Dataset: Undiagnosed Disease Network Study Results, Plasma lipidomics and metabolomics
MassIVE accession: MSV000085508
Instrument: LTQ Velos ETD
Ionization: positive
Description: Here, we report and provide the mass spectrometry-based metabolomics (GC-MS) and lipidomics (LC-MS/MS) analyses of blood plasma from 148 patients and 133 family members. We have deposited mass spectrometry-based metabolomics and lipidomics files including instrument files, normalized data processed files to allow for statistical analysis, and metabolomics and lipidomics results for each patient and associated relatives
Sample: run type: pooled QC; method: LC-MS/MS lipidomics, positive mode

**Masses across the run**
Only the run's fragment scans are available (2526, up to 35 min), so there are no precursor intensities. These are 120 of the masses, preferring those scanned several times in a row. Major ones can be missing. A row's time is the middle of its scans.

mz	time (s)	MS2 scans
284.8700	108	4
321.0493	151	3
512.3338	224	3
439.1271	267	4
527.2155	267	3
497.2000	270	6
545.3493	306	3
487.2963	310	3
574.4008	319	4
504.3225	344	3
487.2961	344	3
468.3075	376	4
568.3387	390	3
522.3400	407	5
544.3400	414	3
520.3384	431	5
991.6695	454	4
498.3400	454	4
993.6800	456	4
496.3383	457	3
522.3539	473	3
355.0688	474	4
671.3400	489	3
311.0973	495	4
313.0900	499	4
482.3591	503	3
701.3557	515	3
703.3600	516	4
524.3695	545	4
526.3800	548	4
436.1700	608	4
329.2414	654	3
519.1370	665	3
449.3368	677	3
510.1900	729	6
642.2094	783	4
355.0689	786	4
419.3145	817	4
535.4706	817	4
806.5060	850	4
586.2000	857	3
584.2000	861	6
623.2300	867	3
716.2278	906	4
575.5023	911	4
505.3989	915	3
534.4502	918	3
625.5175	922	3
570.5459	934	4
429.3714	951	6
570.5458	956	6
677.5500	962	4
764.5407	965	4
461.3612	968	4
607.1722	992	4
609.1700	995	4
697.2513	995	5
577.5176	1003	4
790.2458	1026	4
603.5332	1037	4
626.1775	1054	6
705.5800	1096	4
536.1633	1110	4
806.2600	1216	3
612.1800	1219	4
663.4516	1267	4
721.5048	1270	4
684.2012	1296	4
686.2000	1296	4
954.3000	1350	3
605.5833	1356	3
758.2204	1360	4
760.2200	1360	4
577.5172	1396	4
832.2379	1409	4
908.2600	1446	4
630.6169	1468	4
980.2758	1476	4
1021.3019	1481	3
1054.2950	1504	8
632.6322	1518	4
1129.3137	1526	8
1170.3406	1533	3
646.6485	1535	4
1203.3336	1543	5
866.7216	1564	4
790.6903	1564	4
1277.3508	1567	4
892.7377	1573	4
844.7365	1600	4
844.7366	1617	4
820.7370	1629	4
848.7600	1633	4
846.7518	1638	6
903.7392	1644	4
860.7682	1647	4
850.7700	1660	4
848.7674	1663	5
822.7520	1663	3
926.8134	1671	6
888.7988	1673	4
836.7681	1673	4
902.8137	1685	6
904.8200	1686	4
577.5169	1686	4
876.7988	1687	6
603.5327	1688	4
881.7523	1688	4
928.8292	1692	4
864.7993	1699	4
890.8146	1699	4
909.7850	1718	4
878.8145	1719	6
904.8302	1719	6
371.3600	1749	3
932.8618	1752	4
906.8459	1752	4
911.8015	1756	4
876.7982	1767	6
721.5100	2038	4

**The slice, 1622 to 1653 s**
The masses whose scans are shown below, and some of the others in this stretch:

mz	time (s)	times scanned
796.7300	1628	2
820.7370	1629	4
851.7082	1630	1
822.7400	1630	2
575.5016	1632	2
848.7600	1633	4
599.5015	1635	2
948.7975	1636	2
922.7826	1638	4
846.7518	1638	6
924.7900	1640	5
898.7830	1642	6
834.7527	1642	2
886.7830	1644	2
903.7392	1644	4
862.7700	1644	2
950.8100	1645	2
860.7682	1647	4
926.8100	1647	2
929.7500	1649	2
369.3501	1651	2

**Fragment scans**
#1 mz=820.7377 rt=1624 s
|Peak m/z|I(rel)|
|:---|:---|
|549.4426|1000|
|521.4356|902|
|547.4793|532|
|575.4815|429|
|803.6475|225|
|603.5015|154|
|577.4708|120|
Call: Composition C51H98NO6+; not identified further. This scan alone may not settle the call. Some main peaks are unassigned, so the spectrum may be mixed.

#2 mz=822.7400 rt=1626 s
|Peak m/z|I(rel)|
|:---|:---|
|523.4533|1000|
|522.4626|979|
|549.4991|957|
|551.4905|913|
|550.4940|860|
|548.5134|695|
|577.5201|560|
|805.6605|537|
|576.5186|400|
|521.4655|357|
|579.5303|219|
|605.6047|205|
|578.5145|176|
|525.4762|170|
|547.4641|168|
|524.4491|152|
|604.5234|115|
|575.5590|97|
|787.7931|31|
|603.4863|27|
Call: Best ion formula, uncertain: C51H98NO6+. What was isolated is the M+2 isotope of that ion.

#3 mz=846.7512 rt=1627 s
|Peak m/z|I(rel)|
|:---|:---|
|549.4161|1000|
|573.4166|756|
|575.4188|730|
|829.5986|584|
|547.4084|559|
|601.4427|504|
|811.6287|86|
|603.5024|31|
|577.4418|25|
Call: Best ion formula, uncertain: C53H100NO6+.

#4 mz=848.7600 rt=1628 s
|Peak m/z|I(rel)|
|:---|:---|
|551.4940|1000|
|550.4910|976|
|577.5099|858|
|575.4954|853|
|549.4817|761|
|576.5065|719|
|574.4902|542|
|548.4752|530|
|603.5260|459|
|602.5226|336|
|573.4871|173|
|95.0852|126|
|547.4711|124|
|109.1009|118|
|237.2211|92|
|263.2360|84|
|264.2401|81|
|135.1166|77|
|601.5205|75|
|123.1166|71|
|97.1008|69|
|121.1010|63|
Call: Composition C53H100NO6+; not identified further. What was isolated is the M+2 isotope of that ion.

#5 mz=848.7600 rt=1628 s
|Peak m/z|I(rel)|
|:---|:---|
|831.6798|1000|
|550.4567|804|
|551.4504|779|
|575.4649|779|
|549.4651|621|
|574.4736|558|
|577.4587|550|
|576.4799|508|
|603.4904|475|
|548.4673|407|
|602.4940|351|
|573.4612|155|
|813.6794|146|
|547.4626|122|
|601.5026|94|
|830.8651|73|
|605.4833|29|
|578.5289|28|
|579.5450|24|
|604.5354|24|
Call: Best ion formula, uncertain: C53H100NO6+. What was isolated is the M+2 isotope of that ion.

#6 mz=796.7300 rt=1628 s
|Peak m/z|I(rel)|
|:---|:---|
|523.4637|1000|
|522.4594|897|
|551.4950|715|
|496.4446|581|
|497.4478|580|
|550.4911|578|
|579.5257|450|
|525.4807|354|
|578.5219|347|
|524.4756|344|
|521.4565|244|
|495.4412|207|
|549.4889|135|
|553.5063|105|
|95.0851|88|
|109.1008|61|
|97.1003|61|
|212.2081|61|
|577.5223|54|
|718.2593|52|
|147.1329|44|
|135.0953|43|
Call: Best ion formula, uncertain: C49H96NO6+. What was isolated is the M+2 isotope of that ion.

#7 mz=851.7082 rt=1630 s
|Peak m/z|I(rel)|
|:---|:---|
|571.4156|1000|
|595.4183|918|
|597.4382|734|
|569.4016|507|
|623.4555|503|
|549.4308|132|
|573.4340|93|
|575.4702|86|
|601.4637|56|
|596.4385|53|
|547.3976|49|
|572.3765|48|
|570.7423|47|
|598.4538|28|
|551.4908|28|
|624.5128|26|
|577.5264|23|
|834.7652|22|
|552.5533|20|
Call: Best ion formula, uncertain: C55H95O6+. This scan alone may not settle the call. Some main peaks are unassigned, so the spectrum may be mixed.

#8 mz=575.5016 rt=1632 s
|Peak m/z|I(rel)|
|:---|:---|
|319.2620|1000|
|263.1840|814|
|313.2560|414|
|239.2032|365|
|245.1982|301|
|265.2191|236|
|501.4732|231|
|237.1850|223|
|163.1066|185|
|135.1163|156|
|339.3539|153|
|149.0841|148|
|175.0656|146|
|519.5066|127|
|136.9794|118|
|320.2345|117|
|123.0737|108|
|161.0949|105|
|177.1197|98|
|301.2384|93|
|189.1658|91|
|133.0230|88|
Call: Best ion formula, uncertain: C37H67O4+. Some main peaks are unassigned, so the spectrum may be mixed.

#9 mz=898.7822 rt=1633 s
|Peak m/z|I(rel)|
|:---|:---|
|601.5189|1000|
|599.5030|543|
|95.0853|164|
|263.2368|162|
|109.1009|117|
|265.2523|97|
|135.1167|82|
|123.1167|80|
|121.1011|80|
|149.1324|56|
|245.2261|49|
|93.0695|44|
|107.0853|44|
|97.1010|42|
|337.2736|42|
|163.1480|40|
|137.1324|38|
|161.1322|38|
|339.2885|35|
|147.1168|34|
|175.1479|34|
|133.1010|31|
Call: [M+NH4]+ of TG 54:5, C57H100O6 (rule-based lipid annotation).
Peak formulas, by exact mass:
  601.5189 C39H69O4+
  599.5030 C39H67O4+
  337.2736 C21H37O3+
  265.2523 C18H33O+
  263.2368 C18H31O+
  245.2261 C18H29+
  163.1480 C12H19+
  149.1324 C11H17+
  135.1167 C10H15+
  123.1167 C9H15+
  121.1011 C9H13+
  109.1009 C8H13+
  107.0853 C8H11+
  97.1010 C7H13+
  95.0853 C7H11+
  93.0695 C7H9+

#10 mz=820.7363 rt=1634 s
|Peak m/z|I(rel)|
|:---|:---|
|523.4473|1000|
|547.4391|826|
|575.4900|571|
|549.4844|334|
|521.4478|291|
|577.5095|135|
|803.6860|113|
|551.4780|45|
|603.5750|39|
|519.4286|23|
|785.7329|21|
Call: Composition C51H98NO6+; not identified further. This scan alone may not settle the call. Some main peaks are unassigned, so the spectrum may be mixed.

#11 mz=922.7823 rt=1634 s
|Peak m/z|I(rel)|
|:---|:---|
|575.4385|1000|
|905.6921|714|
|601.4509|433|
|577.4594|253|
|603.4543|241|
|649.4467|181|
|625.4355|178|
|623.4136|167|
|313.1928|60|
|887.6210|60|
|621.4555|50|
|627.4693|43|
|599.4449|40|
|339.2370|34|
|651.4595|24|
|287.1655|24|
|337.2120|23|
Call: Best ion formula, uncertain: C59H104NO6+. Some main peaks are unassigned, so the spectrum may be mixed.

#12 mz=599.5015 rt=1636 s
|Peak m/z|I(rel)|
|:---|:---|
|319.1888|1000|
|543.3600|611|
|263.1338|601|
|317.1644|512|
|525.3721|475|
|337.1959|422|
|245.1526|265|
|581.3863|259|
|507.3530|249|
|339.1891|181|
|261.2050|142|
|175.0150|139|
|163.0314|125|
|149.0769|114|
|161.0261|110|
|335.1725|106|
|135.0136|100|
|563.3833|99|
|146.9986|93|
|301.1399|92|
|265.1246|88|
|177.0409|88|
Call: Best ion formula, uncertain: C39H67O4+. Some main peaks are unassigned, so the spectrum may be mixed.

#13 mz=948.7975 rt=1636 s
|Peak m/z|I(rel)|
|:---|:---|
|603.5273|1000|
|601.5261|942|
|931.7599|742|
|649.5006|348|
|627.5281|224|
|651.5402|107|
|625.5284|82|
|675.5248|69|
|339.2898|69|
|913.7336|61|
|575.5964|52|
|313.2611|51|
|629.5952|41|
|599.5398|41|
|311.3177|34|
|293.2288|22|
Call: Composition C61H106NO6+; not identified further.

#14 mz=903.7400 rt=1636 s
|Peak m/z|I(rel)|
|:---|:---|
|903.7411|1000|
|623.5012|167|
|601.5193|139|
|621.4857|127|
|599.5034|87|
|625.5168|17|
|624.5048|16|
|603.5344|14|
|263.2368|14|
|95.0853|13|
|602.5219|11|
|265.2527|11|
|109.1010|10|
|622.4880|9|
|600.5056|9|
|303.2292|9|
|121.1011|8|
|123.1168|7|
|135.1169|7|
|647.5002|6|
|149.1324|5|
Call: Comes out with scan 9, and together they fit one molecule, C57H100O6, as [M+NH4]+ there and [M+Na]+ here. That would make the ion C57H100NaO6+.
Peak formulas, by exact mass:
  903.7411 C57H100NaO6+ precursor
  603.5344 C39H71O4+
  601.5193 C39H69O4+
  599.5034 C39H67O4+
  303.2292 C18H32NaO2+
  265.2527 C18H33O+
  263.2368 C18H31O+
  135.1169 C10H15+
  123.1168 C9H15+
  121.1011 C9H13+
  109.1010 C8H13+
  95.0853 C7H11+

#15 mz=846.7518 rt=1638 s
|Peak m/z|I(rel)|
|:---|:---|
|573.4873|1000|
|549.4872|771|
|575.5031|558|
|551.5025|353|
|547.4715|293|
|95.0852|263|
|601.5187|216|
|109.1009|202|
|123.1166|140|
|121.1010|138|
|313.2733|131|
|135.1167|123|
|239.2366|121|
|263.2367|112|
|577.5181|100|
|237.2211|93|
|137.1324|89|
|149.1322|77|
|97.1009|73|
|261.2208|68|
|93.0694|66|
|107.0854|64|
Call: Lipid: TG 50:3 (C53H96O6, [M+NH4]+). Only the total of carbons and double bonds is known.
Peak formulas, by exact mass:
  601.5187 C39H69O4+
  577.5181 C37H69O4+
  575.5031 C37H67O4+
  573.4873 C37H65O4+
  551.5025 C35H67O4+
  549.4872 C35H65O4+
  547.4715 C35H63O4+
  313.2733 C19H37O3+
  263.2367 C18H31O+
  261.2208 C18H29O+
  239.2366 C16H31O+
  237.2211 C16H29O+
  149.1322 C11H17+
  137.1324 C10H17+
  135.1167 C10H15+
  123.1166 C9H15+
  121.1010 C9H13+
  109.1009 C8H13+
  107.0854 C8H11+
  97.1009 C7H13+
  95.0852 C7H11+
  93.0694 C7H9+

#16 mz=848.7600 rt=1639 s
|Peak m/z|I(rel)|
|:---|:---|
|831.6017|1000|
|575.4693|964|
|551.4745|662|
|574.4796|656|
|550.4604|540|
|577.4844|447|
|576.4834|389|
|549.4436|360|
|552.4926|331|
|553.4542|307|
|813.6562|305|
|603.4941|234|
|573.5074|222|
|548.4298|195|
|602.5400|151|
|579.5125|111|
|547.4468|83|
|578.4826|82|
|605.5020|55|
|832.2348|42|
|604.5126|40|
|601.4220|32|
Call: Best ion formula, uncertain: C53H100NO6+. What was isolated is the M+2 isotope of that ion.

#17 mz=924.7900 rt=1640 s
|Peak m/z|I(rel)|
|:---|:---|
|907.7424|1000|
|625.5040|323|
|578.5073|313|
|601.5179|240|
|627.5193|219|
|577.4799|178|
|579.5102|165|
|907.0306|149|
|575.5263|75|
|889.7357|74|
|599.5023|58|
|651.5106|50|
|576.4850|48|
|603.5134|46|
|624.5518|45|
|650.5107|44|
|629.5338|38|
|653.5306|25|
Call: Composition C59H104NO6+; not identified further. What was isolated is the M+2 isotope of that ion.

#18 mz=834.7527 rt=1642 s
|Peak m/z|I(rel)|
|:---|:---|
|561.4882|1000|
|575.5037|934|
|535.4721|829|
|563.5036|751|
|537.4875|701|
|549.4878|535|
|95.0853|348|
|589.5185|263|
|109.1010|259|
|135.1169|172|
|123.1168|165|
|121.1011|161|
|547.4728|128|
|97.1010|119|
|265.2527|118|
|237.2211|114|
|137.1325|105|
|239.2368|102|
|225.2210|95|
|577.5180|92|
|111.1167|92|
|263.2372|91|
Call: Level 3: TG 49:2 | C52H96O6 | [M+NH4]+.
Peak formulas, by exact mass:
  589.5185 C38H69O4+
  577.5180 C37H69O4+
  575.5037 C37H67O4+
  563.5036 C36H67O4+
  561.4882 C36H65O4+
  549.4878 C35H65O4+
  547.4728 C35H63O4+
  537.4875 C34H65O4+
  535.4721 C34H63O4+
  265.2527 C18H33O+
  263.2372 C18H31O+
  239.2368 C16H31O+
  237.2211 C16H29O+
  225.2210 C15H29O+
  137.1325 C10H17+
  135.1169 C10H15+
  123.1168 C9H15+
  121.1011 C9H13+
  111.1167 C8H15+
  109.1010 C8H13+
  97.1010 C7H13+
  95.0853 C7H11+

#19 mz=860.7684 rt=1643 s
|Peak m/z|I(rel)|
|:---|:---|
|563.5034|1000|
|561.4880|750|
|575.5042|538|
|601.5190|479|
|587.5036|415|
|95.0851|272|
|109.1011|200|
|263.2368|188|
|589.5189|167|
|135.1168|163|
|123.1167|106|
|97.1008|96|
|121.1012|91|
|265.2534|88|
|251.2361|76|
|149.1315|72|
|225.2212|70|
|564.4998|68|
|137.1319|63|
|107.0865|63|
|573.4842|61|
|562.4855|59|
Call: Lipid: TG 51:3 (C54H98O6, [M+NH4]+). Sum composition; the individual chains are not resolved.
Peak formulas, by exact mass:
  601.5190 C39H69O4+
  589.5189 C38H69O4+
  587.5036 C38H67O4+
  575.5042 C37H67O4+
  564.4998 C35H66NO4+
  563.5034 C36H67O4+
  561.4880 C36H65O4+
  263.2368 C18H31O+
  251.2361 C17H31O+
  225.2212 C15H29O+
  149.1315 C11H17+
  137.1319 C10H17+
  135.1168 C10H15+
  123.1167 C9H15+
  121.1012 C9H13+
  109.1011 C8H13+
  97.1008 C7H13+
  95.0851 C7H11+

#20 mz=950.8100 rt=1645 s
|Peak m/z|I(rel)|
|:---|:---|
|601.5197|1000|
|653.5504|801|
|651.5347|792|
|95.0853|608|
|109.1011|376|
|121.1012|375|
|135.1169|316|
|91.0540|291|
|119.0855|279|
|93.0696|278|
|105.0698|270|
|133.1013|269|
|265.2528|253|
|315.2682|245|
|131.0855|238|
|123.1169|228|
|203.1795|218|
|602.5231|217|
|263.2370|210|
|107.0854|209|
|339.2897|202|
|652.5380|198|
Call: Level 3: TG 58:7 | C61H104O6 | [M+NH4]+.
Peak formulas, by exact mass:
  653.5504 C43H73O4+
  651.5347 C43H71O4+
  601.5197 C39H69O4+
  339.2897 C21H39O3+
  315.2682 C22H35O+
  265.2528 C18H33O+
  263.2370 C18H31O+
  203.1795 C15H23+
  135.1169 C10H15+
  133.1013 C10H13+
  131.0855 C10H11+
  123.1169 C9H15+
  121.1012 C9H13+
  119.0855 C9H11+
  109.1011 C8H13+
  107.0854 C8H11+
  105.0698 C8H9+
  95.0853 C7H11+
  93.0696 C7H9+
  91.0540 C7H7+

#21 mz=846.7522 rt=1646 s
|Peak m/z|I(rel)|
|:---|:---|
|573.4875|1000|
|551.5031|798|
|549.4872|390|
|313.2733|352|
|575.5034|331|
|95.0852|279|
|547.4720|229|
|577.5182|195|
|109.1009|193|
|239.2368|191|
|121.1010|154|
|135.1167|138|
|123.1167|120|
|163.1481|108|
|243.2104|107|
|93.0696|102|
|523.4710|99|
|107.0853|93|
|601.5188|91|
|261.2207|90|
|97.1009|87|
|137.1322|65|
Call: Lipid: TG 50:3 (C53H96O6, [M+NH4]+). Only the total of carbons and double bonds is known.
Peak formulas, by exact mass:
  601.5188 C39H69O4+
  577.5182 C37H69O4+
  575.5034 C37H67O4+
  573.4875 C37H65O4+
  551.5031 C35H67O4+
  549.4872 C35H65O4+
  547.4720 C35H63O4+
  523.4710 C33H63O4+
  313.2733 C19H37O3+
  261.2207 C18H29O+
  243.2104 C18H27+
  239.2368 C16H31O+
  163.1481 C12H19+
  137.1322 C10H17+
  135.1167 C10H15+
  123.1167 C9H15+
  121.1010 C9H13+
  109.1009 C8H13+
  107.0853 C8H11+
  97.1009 C7H13+
  95.0852 C7H11+
  93.0696 C7H9+

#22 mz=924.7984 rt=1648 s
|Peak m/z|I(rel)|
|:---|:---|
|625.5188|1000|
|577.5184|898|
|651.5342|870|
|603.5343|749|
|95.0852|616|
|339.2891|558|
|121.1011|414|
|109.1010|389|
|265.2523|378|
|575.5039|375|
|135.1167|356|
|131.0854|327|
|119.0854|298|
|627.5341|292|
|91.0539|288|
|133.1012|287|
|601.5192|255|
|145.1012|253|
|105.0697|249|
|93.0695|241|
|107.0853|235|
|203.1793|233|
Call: triacylglycerol; TG 56:6; C59H102O6; [M+NH4]+.
Peak formulas, by exact mass:
  651.5342 C43H71O4+
  627.5341 C41H71O4+
  625.5188 C41H69O4+
  603.5343 C39H71O4+
  601.5192 C39H69O4+
  577.5184 C37H69O4+
  575.5039 C37H67O4+
  339.2891 C21H39O3+
  265.2523 C18H33O+
  203.1793 C15H23+
  145.1012 C11H13+
  135.1167 C10H15+
  133.1012 C10H13+
  131.0854 C10H11+
  121.1011 C9H13+
  119.0854 C9H11+
  109.1010 C8H13+
  107.0853 C8H11+
  105.0697 C8H9+
  95.0852 C7H11+
  93.0695 C7H9+
  91.0539 C7H7+

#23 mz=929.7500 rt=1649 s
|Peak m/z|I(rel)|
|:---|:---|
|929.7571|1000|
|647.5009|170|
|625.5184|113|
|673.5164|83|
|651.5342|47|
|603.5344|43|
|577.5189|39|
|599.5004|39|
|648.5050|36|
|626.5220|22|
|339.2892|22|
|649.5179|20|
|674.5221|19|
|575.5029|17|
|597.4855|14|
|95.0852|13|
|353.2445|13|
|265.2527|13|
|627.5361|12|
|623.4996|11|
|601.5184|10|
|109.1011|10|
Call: Best ion formula, uncertain: C59H102NaO6+.
Peak formulas, by exact mass:
  929.7571 C59H102NaO6+ precursor
  673.5164 C43H70NaO4+
  651.5342 C43H71O4+
  627.5361 C41H71O4+
  623.4996 C39H68NaO4+
  603.5344 C39H71O4+
  601.5184 C39H69O4+
  599.5004 C37H68NaO4+
  577.5189 C37H69O4+
  575.5029 C37H67O4+
  353.2445 C22H34NaO2+
  339.2892 C21H39O3+
  265.2527 C18H33O+
  109.1011 C8H13+
  95.0852 C7H11+

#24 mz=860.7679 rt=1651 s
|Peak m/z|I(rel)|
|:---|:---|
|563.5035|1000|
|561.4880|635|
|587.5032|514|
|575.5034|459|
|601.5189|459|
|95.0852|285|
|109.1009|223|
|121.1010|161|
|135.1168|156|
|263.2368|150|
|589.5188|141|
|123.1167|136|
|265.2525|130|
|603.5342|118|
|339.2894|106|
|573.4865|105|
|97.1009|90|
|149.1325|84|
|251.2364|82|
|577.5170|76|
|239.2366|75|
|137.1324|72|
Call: [M+NH4]+ of TG 51:3, C54H98O6 (rule-based lipid annotation).
Peak formulas, by exact mass:
  603.5342 C39H71O4+
  601.5189 C39H69O4+
  589.5188 C38H69O4+
  587.5032 C38H67O4+
  577.5170 C37H69O4+
  575.5034 C37H67O4+
  573.4865 C37H65O4+
  563.5035 C36H67O4+
  561.4880 C36H65O4+
  339.2894 C21H39O3+
  265.2525 C18H33O+
  263.2368 C18H31O+
  251.2364 C17H31O+
  239.2366 C16H31O+
  149.1325 C11H17+
  137.1324 C10H17+
  135.1168 C10H15+
  123.1167 C9H15+
  121.1010 C9H13+
  109.1009 C8H13+
  97.1009 C7H13+
  95.0852 C7H11+

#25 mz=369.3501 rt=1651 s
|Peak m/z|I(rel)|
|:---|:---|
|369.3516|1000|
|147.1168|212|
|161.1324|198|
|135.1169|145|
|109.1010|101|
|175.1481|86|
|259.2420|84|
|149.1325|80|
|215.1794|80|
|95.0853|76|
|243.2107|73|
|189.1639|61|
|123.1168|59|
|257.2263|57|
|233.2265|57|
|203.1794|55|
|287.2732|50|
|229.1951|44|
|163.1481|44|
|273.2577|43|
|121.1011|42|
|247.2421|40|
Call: Composition C27H45+; not identified further. Likely class: Steroids and steroid derivatives.
Peak formulas, by exact mass:
  369.3516 C27H45+ precursor
  287.2732 C21H35+
  273.2577 C20H33+
  259.2420 C19H31+
  257.2263 C19H29+
  247.2421 C18H31+
  243.2107 C18H27+
  233.2265 C17H29+
  229.1951 C17H25+
  215.1794 C16H23+
  203.1794 C15H23+
  189.1639 C14H21+
  175.1481 C13H19+
  163.1481 C12H19+
  161.1324 C12H17+
  149.1325 C11H17+
  147.1168 C11H15+
  135.1169 C10H15+
  123.1168 C9H15+
  121.1011 C9H13+
  109.1010 C8H13+
  95.0853 C7H11+

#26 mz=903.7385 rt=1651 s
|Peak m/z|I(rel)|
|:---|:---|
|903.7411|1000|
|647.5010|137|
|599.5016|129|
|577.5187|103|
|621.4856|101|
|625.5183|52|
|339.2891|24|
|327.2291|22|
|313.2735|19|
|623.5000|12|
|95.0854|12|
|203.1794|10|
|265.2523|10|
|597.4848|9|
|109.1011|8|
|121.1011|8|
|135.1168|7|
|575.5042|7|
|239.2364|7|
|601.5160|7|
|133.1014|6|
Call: This mass peaks at the same time as that of scan 9, and the two masses fit one molecule, C57H100O6, as [M+NH4]+ there and [M+Na]+ here. So this ion is probably C57H100NaO6+.
Peak formulas, by exact mass:
  903.7411 C57H100NaO6+ precursor
  647.5010 C41H68NaO4+
  623.5000 C39H68NaO4+
  601.5160 C37H70NaO4+
  597.4848 C37H66NaO4+
  577.5187 C37H69O4+
  575.5042 C37H67O4+
  339.2891 C21H39O3+
  327.2291 C20H32NaO2+
  313.2735 C19H37O3+
  265.2523 C18H33O+
  239.2364 C16H31O+
  203.1794 C15H23+
  135.1168 C10H15+
  133.1014 C10H13+
  121.1011 C9H13+
  109.1011 C8H13+
  95.0854 C7H11+

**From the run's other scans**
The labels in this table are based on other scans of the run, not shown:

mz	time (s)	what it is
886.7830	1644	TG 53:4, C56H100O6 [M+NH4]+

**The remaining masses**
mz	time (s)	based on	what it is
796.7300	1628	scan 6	perhaps an isotope peak of C49H96NO6+
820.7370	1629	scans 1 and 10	probably C51H98NO6+ (the spectrum may be mixed)
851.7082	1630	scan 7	tentatively C55H95O6+ (the spectrum may be mixed)
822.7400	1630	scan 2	perhaps an isotope peak of C51H98NO6+
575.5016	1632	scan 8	tentatively C37H67O4+ (the spectrum may be mixed)
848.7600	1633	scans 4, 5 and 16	perhaps an isotope peak of C53H100NO6+
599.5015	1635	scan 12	tentatively C39H67O4+ (the spectrum may be mixed)
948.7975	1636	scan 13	probably C61H106NO6+
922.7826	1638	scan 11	tentatively C59H104NO6+ (the spectrum may be mixed)
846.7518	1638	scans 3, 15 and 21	TG 50:3, C53H96O6 [M+NH4]+
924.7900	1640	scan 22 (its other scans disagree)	TG 56:6, C59H102O6 [M+NH4]+
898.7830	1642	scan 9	TG 54:5, C57H100O6 [M+NH4]+
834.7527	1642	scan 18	TG 49:2, C52H96O6 [M+NH4]+
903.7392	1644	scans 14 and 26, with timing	probably [M+Na]+ of the molecule that gives 898.7830 (TG 54:5)
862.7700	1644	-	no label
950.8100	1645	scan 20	TG 58:7, C61H104O6 [M+NH4]+
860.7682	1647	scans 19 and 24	TG 51:3, C54H98O6 [M+NH4]+
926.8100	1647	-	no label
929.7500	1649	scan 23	tentatively C59H102NaO6+
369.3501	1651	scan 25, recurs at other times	C27H45+ (perhaps background, or a peak's tail)

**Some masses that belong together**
- At 1642 s, 2 masses probably come from one molecule, TG 54:5 (C57H100O6): 898.7830 [M+NH4]+ and 903.7392 [M+Na]+.